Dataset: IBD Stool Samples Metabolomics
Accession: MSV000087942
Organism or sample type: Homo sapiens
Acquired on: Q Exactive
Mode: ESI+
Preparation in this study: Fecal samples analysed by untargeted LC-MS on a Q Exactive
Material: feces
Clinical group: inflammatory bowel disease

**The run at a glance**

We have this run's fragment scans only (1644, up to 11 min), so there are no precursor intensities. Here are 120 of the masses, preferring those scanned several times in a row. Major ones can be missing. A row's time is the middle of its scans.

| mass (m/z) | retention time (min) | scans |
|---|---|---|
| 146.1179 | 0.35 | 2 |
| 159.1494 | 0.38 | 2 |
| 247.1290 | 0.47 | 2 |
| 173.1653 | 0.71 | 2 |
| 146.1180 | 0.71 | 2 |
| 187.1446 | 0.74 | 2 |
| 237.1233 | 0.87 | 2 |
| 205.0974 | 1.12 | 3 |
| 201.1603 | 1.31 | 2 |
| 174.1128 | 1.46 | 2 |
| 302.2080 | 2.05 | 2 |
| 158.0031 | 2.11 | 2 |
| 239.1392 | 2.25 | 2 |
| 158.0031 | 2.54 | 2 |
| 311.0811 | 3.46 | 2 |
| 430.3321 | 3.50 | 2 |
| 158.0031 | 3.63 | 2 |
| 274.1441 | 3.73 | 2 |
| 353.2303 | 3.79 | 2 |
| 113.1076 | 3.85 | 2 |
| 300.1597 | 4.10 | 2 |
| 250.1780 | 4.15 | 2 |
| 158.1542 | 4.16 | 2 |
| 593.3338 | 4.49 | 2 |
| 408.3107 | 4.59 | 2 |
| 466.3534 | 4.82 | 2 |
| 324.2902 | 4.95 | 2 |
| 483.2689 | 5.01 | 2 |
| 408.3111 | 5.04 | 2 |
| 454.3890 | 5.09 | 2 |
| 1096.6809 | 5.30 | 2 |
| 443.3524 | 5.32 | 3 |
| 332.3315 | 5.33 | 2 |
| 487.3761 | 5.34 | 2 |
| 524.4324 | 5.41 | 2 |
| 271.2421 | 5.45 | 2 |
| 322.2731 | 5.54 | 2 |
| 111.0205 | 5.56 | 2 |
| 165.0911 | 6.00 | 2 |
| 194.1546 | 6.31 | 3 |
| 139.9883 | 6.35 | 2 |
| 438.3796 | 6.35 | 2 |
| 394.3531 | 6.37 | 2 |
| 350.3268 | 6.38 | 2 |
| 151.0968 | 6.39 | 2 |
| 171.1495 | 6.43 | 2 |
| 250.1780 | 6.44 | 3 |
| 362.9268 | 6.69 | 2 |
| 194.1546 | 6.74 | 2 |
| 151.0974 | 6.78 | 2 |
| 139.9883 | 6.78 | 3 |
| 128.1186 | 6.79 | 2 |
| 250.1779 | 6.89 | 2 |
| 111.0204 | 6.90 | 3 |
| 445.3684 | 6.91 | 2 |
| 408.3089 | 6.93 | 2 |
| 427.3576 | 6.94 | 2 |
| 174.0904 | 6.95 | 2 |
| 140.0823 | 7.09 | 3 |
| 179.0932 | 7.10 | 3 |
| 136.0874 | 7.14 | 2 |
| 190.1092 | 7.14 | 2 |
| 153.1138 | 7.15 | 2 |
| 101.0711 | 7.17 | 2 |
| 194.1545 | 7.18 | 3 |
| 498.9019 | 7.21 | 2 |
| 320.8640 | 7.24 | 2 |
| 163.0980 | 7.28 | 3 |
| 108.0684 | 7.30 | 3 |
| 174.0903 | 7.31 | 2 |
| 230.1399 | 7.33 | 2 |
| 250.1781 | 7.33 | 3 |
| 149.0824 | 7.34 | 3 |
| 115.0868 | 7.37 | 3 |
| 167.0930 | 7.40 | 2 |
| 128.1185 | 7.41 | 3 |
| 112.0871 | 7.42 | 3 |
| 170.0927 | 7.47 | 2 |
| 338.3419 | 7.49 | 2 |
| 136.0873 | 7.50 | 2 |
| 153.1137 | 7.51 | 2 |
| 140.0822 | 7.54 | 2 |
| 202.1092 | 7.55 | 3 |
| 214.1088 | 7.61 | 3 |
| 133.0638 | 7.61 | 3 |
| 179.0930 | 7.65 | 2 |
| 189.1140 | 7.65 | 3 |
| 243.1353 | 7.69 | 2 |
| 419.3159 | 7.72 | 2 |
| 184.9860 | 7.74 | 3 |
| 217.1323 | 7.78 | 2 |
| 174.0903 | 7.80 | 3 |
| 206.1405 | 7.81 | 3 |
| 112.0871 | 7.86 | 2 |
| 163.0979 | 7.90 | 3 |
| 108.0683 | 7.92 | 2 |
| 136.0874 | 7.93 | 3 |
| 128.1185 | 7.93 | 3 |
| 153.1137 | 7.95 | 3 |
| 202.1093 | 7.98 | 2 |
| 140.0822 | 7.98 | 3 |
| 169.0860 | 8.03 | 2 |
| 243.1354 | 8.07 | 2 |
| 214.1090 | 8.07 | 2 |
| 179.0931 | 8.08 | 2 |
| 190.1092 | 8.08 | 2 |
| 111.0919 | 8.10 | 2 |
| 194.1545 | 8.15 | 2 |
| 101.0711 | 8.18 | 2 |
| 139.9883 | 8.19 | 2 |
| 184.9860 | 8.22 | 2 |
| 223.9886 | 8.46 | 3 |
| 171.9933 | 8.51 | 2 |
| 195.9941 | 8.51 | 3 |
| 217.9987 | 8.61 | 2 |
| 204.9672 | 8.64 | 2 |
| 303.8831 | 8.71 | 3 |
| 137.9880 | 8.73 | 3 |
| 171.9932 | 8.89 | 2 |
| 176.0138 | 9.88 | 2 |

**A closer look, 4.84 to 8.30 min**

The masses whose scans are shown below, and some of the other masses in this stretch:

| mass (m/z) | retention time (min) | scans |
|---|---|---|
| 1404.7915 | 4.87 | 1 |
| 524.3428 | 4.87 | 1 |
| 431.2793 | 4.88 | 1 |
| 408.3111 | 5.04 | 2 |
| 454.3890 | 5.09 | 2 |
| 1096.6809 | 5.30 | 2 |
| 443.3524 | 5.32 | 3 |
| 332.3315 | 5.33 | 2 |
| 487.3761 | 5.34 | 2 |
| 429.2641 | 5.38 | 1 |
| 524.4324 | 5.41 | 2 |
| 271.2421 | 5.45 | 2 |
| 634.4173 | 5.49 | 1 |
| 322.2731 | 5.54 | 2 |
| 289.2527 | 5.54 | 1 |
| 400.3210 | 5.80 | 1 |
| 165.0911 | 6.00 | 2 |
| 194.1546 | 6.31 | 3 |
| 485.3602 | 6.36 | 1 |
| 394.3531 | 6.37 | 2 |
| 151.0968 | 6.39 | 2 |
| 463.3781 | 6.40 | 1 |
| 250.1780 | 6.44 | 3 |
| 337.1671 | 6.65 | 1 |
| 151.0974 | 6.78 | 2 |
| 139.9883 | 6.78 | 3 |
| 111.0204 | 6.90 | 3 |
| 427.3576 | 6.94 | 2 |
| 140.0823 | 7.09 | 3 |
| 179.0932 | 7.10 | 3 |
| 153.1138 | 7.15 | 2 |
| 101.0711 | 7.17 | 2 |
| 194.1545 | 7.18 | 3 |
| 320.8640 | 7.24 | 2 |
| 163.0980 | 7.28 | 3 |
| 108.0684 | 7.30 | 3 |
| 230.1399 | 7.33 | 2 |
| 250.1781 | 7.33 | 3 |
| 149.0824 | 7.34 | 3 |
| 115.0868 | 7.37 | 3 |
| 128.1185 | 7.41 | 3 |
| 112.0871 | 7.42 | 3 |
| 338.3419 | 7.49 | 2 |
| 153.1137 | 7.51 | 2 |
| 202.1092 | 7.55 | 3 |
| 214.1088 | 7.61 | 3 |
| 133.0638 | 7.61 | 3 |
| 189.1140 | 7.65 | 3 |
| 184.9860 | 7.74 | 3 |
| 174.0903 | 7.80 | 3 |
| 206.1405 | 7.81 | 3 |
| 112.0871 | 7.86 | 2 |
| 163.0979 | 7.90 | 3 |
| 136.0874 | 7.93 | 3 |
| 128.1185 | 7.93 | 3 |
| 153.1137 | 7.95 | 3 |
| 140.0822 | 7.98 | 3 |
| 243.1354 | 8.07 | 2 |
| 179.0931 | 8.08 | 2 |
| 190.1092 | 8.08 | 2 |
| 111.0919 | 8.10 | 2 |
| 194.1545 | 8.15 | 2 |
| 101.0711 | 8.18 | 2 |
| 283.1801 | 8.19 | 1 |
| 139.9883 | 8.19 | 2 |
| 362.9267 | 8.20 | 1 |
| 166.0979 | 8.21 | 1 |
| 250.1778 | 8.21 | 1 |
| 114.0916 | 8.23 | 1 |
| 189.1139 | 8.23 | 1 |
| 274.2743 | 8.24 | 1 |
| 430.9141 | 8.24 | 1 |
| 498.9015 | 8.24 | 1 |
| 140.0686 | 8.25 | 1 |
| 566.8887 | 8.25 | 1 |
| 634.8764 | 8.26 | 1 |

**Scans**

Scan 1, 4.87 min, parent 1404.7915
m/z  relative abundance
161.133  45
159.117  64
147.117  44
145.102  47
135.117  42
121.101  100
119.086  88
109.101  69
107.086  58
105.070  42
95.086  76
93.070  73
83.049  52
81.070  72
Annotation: Ion formula probably C70H118NO27+.
Fragment ions:
m/z 161.133 C12H17+
m/z 159.117 C12H15+
m/z 147.117 C11H15+
m/z 145.102 C11H13+
m/z 135.117 C10H15+
m/z 121.101 C9H13+
m/z 119.086 C9H11+
m/z 109.101 C8H13+
m/z 107.086 C8H11+
m/z 105.070 C8H9+
m/z 95.086 C7H11+
m/z 93.070 C7H9+
m/z 83.049 C5H7O+
m/z 81.070 C6H9+

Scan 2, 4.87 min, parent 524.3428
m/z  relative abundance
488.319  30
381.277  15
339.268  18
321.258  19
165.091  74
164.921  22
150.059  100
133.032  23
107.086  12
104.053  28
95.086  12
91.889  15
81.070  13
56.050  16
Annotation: Likely formula C29H49NO5S ([M+H]+, ion C29H50NO5S+). Likely class: Steroids and steroid derivatives.
Fragment ions:
m/z 488.319 C29H46NO3S+
m/z 339.268 C24H35O+
m/z 165.091 C10H13O2+
m/z 150.059 C5H12NO2S+
m/z 133.032 C5H9O2S+
m/z 107.086 C8H11+
m/z 104.053 C4H10NS+
m/z 95.086 C7H11+
m/z 81.070 C6H9+
m/z 56.050 C3H6N+
Structure candidates for C29H49NO5S [M+H]+, most likely first:
Met-DCA, CSCCC(NC(=O)CCC(C)C1CCC2C3CCC4CC(O)CCC4(C)C3CC(O)C12C)C(=O)O (22%)
none of these (78%)

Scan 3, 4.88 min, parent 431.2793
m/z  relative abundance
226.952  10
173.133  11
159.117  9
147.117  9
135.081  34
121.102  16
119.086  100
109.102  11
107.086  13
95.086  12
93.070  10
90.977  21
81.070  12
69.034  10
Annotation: Ion formula probably C26H39O5+.
Fragment ions:
m/z 173.133 C13H17+
m/z 159.117 C12H15+
m/z 147.117 C11H15+
m/z 135.081 C9H11O+
m/z 121.102 C9H13+
m/z 119.086 C9H11+
m/z 109.102 C8H13+
m/z 107.086 C8H11+
m/z 95.086 C7H11+
m/z 93.070 C7H9+
m/z 81.070 C6H9+
m/z 69.034 C4H5O+

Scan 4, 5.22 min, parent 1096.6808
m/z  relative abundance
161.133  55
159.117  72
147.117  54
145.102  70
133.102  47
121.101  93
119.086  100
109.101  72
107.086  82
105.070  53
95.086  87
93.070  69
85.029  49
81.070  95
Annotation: Fragments with one fitting formula: 161.133 C12H17+, 159.117 C12H15+, 147.117 C11H15+, 145.102 C11H13+, 133.102 C10H13+, 121.101 C9H13+, 119.086 C9H11+, 109.101 C8H13+, 107.086 C8H11+, 105.070 C8H9+, 95.086 C7H11+, 93.070 C7H9+, 85.029 C4H5O2+, 81.070 C6H9+.

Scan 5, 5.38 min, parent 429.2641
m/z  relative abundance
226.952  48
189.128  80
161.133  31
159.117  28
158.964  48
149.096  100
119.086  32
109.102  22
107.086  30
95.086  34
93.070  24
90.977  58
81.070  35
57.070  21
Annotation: Likely formula C26H36O5 ([M+H]+, ion C26H37O5+).
Fragment ions:
m/z 189.128 C13H17O+
m/z 161.133 C12H17+
m/z 159.117 C12H15+
m/z 149.096 C10H13O+
m/z 119.086 C9H11+
m/z 109.102 C8H13+
m/z 107.086 C8H11+
m/z 95.086 C7H11+
m/z 93.070 C7H9+
m/z 81.070 C6H9+
m/z 57.070 C4H9+

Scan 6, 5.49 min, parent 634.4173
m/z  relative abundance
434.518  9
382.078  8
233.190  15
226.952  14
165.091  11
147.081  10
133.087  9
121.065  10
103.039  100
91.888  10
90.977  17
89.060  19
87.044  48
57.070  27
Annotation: Tentatively CCCCCCCCc1ccccc1OCCOCCOCCOCCOCCOCCOCCOCCOCC(=O)O (C32H56O11, [M+NH4]+).
Fragment ions:
m/z 233.190 C16H25O+
m/z 165.091 C10H13O2+
m/z 147.081 C10H11O+
m/z 133.087 C6H13O3+
m/z 121.065 C8H9O+
m/z 103.039 C4H7O3+
m/z 89.060 C4H9O2+
m/z 87.044 C4H7O2+
m/z 57.070 C4H9+
Structure candidates for C32H56O11 [M+NH4]+, most likely first:
CCCCCCCCc1ccccc1OCCOCCOCCOCCOCCOCCOCCOCCOCC(=O)O (59%)
none of these (41%)

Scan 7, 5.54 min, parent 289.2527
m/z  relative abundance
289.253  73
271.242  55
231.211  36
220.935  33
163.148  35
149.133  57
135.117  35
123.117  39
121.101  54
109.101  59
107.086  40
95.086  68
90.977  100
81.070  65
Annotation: Ion formula C20H33O+; adduct and structure open.
Fragment ions:
m/z 289.253 C20H33O+ precursor
m/z 271.242 C20H31+
m/z 231.211 C17H27+
m/z 163.148 C12H19+
m/z 149.133 C11H17+
m/z 135.117 C10H15+
m/z 123.117 C9H15+
m/z 121.101 C9H13+
m/z 109.101 C8H13+
m/z 107.086 C8H11+
m/z 95.086 C7H11+
m/z 81.070 C6H9+

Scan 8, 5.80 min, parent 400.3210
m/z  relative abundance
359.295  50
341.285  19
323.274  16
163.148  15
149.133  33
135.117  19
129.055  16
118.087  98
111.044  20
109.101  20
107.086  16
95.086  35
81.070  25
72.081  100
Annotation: Ion formula probably C26H42NO2+.
Fragment ions:
m/z 359.295 C24H39O2+
m/z 341.285 C24H37O+
m/z 323.274 C24H35+
m/z 163.148 C12H19+
m/z 149.133 C11H17+
m/z 135.117 C10H15+
m/z 118.087 C5H12NO2+
m/z 111.044 C6H7O2+
m/z 109.101 C8H13+
m/z 107.086 C8H11+
m/z 95.086 C7H11+
m/z 81.070 C6H9+
m/z 72.081 C4H10N+

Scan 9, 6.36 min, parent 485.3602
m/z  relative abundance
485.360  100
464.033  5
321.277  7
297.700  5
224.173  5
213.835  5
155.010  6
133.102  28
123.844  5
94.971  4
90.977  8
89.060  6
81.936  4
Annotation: [M+Na]+ of C29H50O4; a weak lead is Cc1c(C)c2c(c(C)c1O)CCC(C)(CCCC(C)CCCC(C)(O)CCCC(C)(C)O)O2 or something close to it. Likely class: Prenol lipids. Another ion of the same compound would help confirm this.
Fragment ions:
m/z 485.360 C29H50NaO4+ precursor
m/z 321.277 C19H38NaO2+
m/z 133.102 C10H13+

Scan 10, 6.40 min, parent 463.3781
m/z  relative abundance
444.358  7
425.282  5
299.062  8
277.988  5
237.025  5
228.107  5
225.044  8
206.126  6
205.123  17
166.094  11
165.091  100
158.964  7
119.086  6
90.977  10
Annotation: Elutes with scan 9, and together they fit one molecule, C29H50O4, as [M+Na]+ there and [M+H]+ here. The ion is then C29H51O4+.
Fragment ions:
m/z 205.123 C13H17O2+
m/z 165.091 C10H13O2+
m/z 119.086 C9H11+

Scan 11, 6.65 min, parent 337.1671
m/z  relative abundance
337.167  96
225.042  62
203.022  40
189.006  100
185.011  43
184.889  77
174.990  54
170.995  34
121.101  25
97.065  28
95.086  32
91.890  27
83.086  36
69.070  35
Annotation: Fragments with one fitting formula: 121.101 C9H13+, 97.065 C6H9O+, 95.086 C7H11+, 83.086 C6H11+, 69.070 C5H9+.

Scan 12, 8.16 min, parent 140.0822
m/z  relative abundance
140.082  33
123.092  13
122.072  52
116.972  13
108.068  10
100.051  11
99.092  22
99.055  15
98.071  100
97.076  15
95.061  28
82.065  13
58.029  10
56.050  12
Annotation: Likely formula C6H9N3O ([M+H]+, ion C6H10N3O+).
Fragment ions:
m/z 140.082 C6H10N3O+ precursor
m/z 122.072 C6H8N3+
m/z 100.051 C3H6N3O+
m/z 99.055 C4H7N2O+
m/z 98.071 C4H8N3+
m/z 97.076 C5H9N2+
m/z 95.061 C5H7N2+
m/z 82.065 C5H8N+
m/z 58.029 C2H4NO+
m/z 56.050 C3H6N+

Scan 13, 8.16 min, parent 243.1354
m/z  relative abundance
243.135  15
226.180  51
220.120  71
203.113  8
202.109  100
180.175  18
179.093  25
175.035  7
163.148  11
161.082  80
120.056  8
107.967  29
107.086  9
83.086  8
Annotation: Ion formula C12H15N6+; adduct and structure open. Another ion of the same compound would help confirm this.

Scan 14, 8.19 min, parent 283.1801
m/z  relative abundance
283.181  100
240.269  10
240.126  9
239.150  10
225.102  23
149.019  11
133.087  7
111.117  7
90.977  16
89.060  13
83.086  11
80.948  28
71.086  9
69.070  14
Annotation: Ion formula probably C18H23N2O+. A better scan would help confirm this.

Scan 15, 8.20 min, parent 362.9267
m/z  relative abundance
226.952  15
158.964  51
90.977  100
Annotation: Likely salt cluster ion.

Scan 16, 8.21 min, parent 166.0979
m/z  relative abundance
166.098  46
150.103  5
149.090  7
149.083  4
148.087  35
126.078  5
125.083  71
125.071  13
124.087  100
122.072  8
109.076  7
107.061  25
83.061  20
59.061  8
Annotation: Likely formula C8H11N3O ([M+H]+, ion C8H12N3O+).
Fragment ions:
m/z 166.098 C8H12N3O+ precursor
m/z 148.087 C8H10N3+
m/z 125.071 C6H9N2O+
m/z 124.087 C6H10N3+
m/z 122.072 C6H8N3+
m/z 109.076 C6H9N2+
m/z 107.061 C6H7N2+
m/z 83.061 C4H7N2+
m/z 59.061 C2H7N2+
Structure candidates for C8H11N3O [M+H]+, most likely first:
N-(2,5-dimethylpyrimidin-4-yl)acetamide, CC(=O)Nc1nc(C)ncc1C (in silico) (9%)
CC(=O)Nc1cnc(C)nc1C (in silico) (4%)
CC(=O)Nc1nc(C)cnc1C (in silico) (4%)
none of these (83%)

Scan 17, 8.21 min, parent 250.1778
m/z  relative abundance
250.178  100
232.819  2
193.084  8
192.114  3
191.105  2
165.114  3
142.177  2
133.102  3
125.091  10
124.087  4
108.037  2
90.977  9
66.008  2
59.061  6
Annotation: Ion formula C13H25NNaO2+; adduct and structure open. Another ion of the same compound would help confirm this.

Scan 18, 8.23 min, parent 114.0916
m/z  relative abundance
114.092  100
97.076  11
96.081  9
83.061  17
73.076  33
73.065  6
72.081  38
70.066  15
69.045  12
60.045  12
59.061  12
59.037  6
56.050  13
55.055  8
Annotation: Likely formula C6H11NO ([M+H]+, ion C6H12NO+).
Fragment ions:
m/z 114.092 C6H12NO+ precursor
m/z 96.081 C6H10N+
m/z 73.065 C4H9O+
m/z 72.081 C4H10N+
m/z 70.066 C4H8N+
m/z 60.045 C2H6NO+
m/z 56.050 C3H6N+
m/z 55.055 C4H7+

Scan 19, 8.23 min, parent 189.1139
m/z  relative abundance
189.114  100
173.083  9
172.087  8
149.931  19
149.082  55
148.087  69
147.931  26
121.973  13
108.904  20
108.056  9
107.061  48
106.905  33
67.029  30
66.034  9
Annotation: Ion formula probably C10H13N4+.
Fragment ions:
m/z 189.114 C10H13N4+ precursor
m/z 173.083 C9H9N4+
m/z 172.087 C10H10N3+
m/z 149.082 C7H9N4+
m/z 148.087 C8H10N3+
m/z 108.056 C5H6N3+
m/z 107.061 C6H7N2+
m/z 67.029 C3H3N2+
m/z 66.034 C4H4N+

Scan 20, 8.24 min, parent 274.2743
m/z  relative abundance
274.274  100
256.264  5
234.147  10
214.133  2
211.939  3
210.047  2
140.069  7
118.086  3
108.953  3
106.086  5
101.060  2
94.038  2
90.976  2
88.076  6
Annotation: Ion formula probably C16H36NO2+.

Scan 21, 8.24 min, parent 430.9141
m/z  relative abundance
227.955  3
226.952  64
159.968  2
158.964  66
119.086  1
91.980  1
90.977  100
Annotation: Likely salt cluster ion.

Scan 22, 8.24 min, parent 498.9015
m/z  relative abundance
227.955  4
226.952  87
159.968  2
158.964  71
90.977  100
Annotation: Likely salt cluster ion.

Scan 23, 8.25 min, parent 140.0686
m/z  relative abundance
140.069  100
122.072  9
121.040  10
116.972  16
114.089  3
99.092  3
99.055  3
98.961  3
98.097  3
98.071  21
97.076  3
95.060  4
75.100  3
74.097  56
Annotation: Fragments with one fitting formula: 98.071 C4H8N3+, 95.060 C5H7N2+.

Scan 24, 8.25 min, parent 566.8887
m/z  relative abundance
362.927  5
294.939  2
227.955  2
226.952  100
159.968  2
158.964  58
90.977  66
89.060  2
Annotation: Likely salt cluster ion.

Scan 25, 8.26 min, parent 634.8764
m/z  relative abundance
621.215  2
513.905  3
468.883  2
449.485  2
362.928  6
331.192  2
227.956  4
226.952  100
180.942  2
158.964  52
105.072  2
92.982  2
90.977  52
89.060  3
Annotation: Likely salt cluster ion.

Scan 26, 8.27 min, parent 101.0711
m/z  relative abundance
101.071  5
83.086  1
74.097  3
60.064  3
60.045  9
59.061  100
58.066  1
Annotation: Likely formula C4H8N2O ([M+H]+, ion C4H9N2O+). Likely class: Carboxylic acids and derivatives.
Fragment ions:
m/z 101.071 C4H9N2O+ precursor
m/z 60.045 C2H6NO+
m/z 59.061 C2H7N2+
Structure candidates for C4H8N2O [M+H]+, most likely first:
N-(1-aminoethylidene)acetamide, CC(=O)N=C(C)N (14%)
N-(methyliminomethyl)acetamide, CN=CNC(C)=O (5%)
none of these (81%)

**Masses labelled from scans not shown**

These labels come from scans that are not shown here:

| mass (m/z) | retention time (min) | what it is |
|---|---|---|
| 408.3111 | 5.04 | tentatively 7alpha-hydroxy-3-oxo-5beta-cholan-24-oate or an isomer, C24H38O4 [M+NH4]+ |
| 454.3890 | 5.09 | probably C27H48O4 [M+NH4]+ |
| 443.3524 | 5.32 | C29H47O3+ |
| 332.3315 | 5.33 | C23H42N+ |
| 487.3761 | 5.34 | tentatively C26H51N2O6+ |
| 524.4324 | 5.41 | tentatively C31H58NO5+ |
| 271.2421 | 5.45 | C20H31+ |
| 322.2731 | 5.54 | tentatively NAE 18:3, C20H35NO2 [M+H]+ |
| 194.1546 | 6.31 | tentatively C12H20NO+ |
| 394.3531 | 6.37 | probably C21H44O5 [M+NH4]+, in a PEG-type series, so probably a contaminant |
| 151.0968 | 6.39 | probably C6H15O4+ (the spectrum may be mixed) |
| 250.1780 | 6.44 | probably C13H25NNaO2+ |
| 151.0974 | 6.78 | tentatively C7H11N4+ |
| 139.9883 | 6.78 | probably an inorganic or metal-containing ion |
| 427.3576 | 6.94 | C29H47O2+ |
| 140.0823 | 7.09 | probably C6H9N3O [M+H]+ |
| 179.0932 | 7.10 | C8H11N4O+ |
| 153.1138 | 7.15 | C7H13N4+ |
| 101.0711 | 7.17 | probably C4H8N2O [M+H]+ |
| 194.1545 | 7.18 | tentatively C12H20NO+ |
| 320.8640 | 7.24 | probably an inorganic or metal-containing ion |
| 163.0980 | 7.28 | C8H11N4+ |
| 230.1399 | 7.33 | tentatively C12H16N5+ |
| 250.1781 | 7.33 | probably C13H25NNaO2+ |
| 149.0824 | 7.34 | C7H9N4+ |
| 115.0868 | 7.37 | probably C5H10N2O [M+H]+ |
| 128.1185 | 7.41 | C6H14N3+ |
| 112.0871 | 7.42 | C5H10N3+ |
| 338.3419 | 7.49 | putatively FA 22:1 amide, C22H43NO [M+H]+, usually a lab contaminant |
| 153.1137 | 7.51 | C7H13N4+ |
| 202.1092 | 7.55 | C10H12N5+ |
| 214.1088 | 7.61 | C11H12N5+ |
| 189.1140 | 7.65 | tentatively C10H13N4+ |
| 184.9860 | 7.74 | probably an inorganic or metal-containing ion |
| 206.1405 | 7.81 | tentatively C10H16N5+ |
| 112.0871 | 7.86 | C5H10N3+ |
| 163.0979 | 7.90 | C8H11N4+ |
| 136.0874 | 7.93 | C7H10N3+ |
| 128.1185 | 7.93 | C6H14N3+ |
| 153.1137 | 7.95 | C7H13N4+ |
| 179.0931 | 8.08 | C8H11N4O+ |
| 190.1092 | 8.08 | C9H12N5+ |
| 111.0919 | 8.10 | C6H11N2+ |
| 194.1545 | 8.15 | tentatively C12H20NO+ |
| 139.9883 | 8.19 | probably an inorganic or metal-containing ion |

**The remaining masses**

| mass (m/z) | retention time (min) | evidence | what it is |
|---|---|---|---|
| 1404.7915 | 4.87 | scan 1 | tentatively C70H118NO27+ |
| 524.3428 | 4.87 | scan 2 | probably C29H49NO5S [M+H]+ |
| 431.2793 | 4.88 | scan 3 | tentatively C26H39O5+ |
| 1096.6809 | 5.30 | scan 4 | no label |
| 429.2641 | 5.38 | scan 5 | probably C26H36O5 [M+H]+ |
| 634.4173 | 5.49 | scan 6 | tentatively CCCCCCCCc1ccccc1OCCOCCOCCOCCOCCOCCOCCOCCOCC(=O)O, C32H56O11 [M+NH4]+, usually a lab contaminant |
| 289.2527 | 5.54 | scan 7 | C20H33O+ |
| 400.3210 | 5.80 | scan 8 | tentatively C26H42NO2+ |
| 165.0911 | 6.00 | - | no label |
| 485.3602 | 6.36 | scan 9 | tentatively Cc1c(C)c2c(c(C)c1O)CCC(C)(CCCC(C)CCCC(C)(O)CCCC(C)(C)O)O2 or an isomer, C29H50O4 [M+Na]+ |
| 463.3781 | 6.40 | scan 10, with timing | probably [M+H]+ of the molecule that gives 485.3602 (C29H50O4) |
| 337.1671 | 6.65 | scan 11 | no label |
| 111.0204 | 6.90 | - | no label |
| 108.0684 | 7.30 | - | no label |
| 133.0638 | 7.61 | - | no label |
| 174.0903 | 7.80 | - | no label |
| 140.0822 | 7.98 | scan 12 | probably C6H9N3O [M+H]+ |
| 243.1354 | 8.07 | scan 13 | probably C12H15N6+ |
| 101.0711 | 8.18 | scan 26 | probably C4H8N2O [M+H]+ |
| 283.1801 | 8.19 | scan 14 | tentatively C18H23N2O+ |
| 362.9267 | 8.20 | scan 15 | probably a salt cluster ion |
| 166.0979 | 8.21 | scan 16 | probably C8H11N3O [M+H]+ |
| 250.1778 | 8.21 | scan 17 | probably C13H25NNaO2+ |
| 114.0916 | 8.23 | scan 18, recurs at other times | probably C6H11NO [M+H]+ (perhaps background, or a peak's tail) |
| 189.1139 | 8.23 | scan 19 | tentatively C10H13N4+ |
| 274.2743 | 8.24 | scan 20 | tentatively C16H36NO2+ |
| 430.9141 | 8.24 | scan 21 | probably a salt cluster ion |
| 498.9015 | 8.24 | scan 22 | probably a salt cluster ion |
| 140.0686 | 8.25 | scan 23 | no label |
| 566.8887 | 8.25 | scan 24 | probably a salt cluster ion |
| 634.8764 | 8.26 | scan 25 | probably a salt cluster ion |

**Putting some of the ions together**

- At 6.36 min, 2 masses probably come from one molecule, tentatively Cc1c(C)c2c(c(C)c1O)CCC(C)(CCCC(C)CCCC(C)(O)CCCC(C)(C)O)O2 or an isomer (C29H50O4): 485.3602 [M+Na]+ and 463.3781 [M+H]+.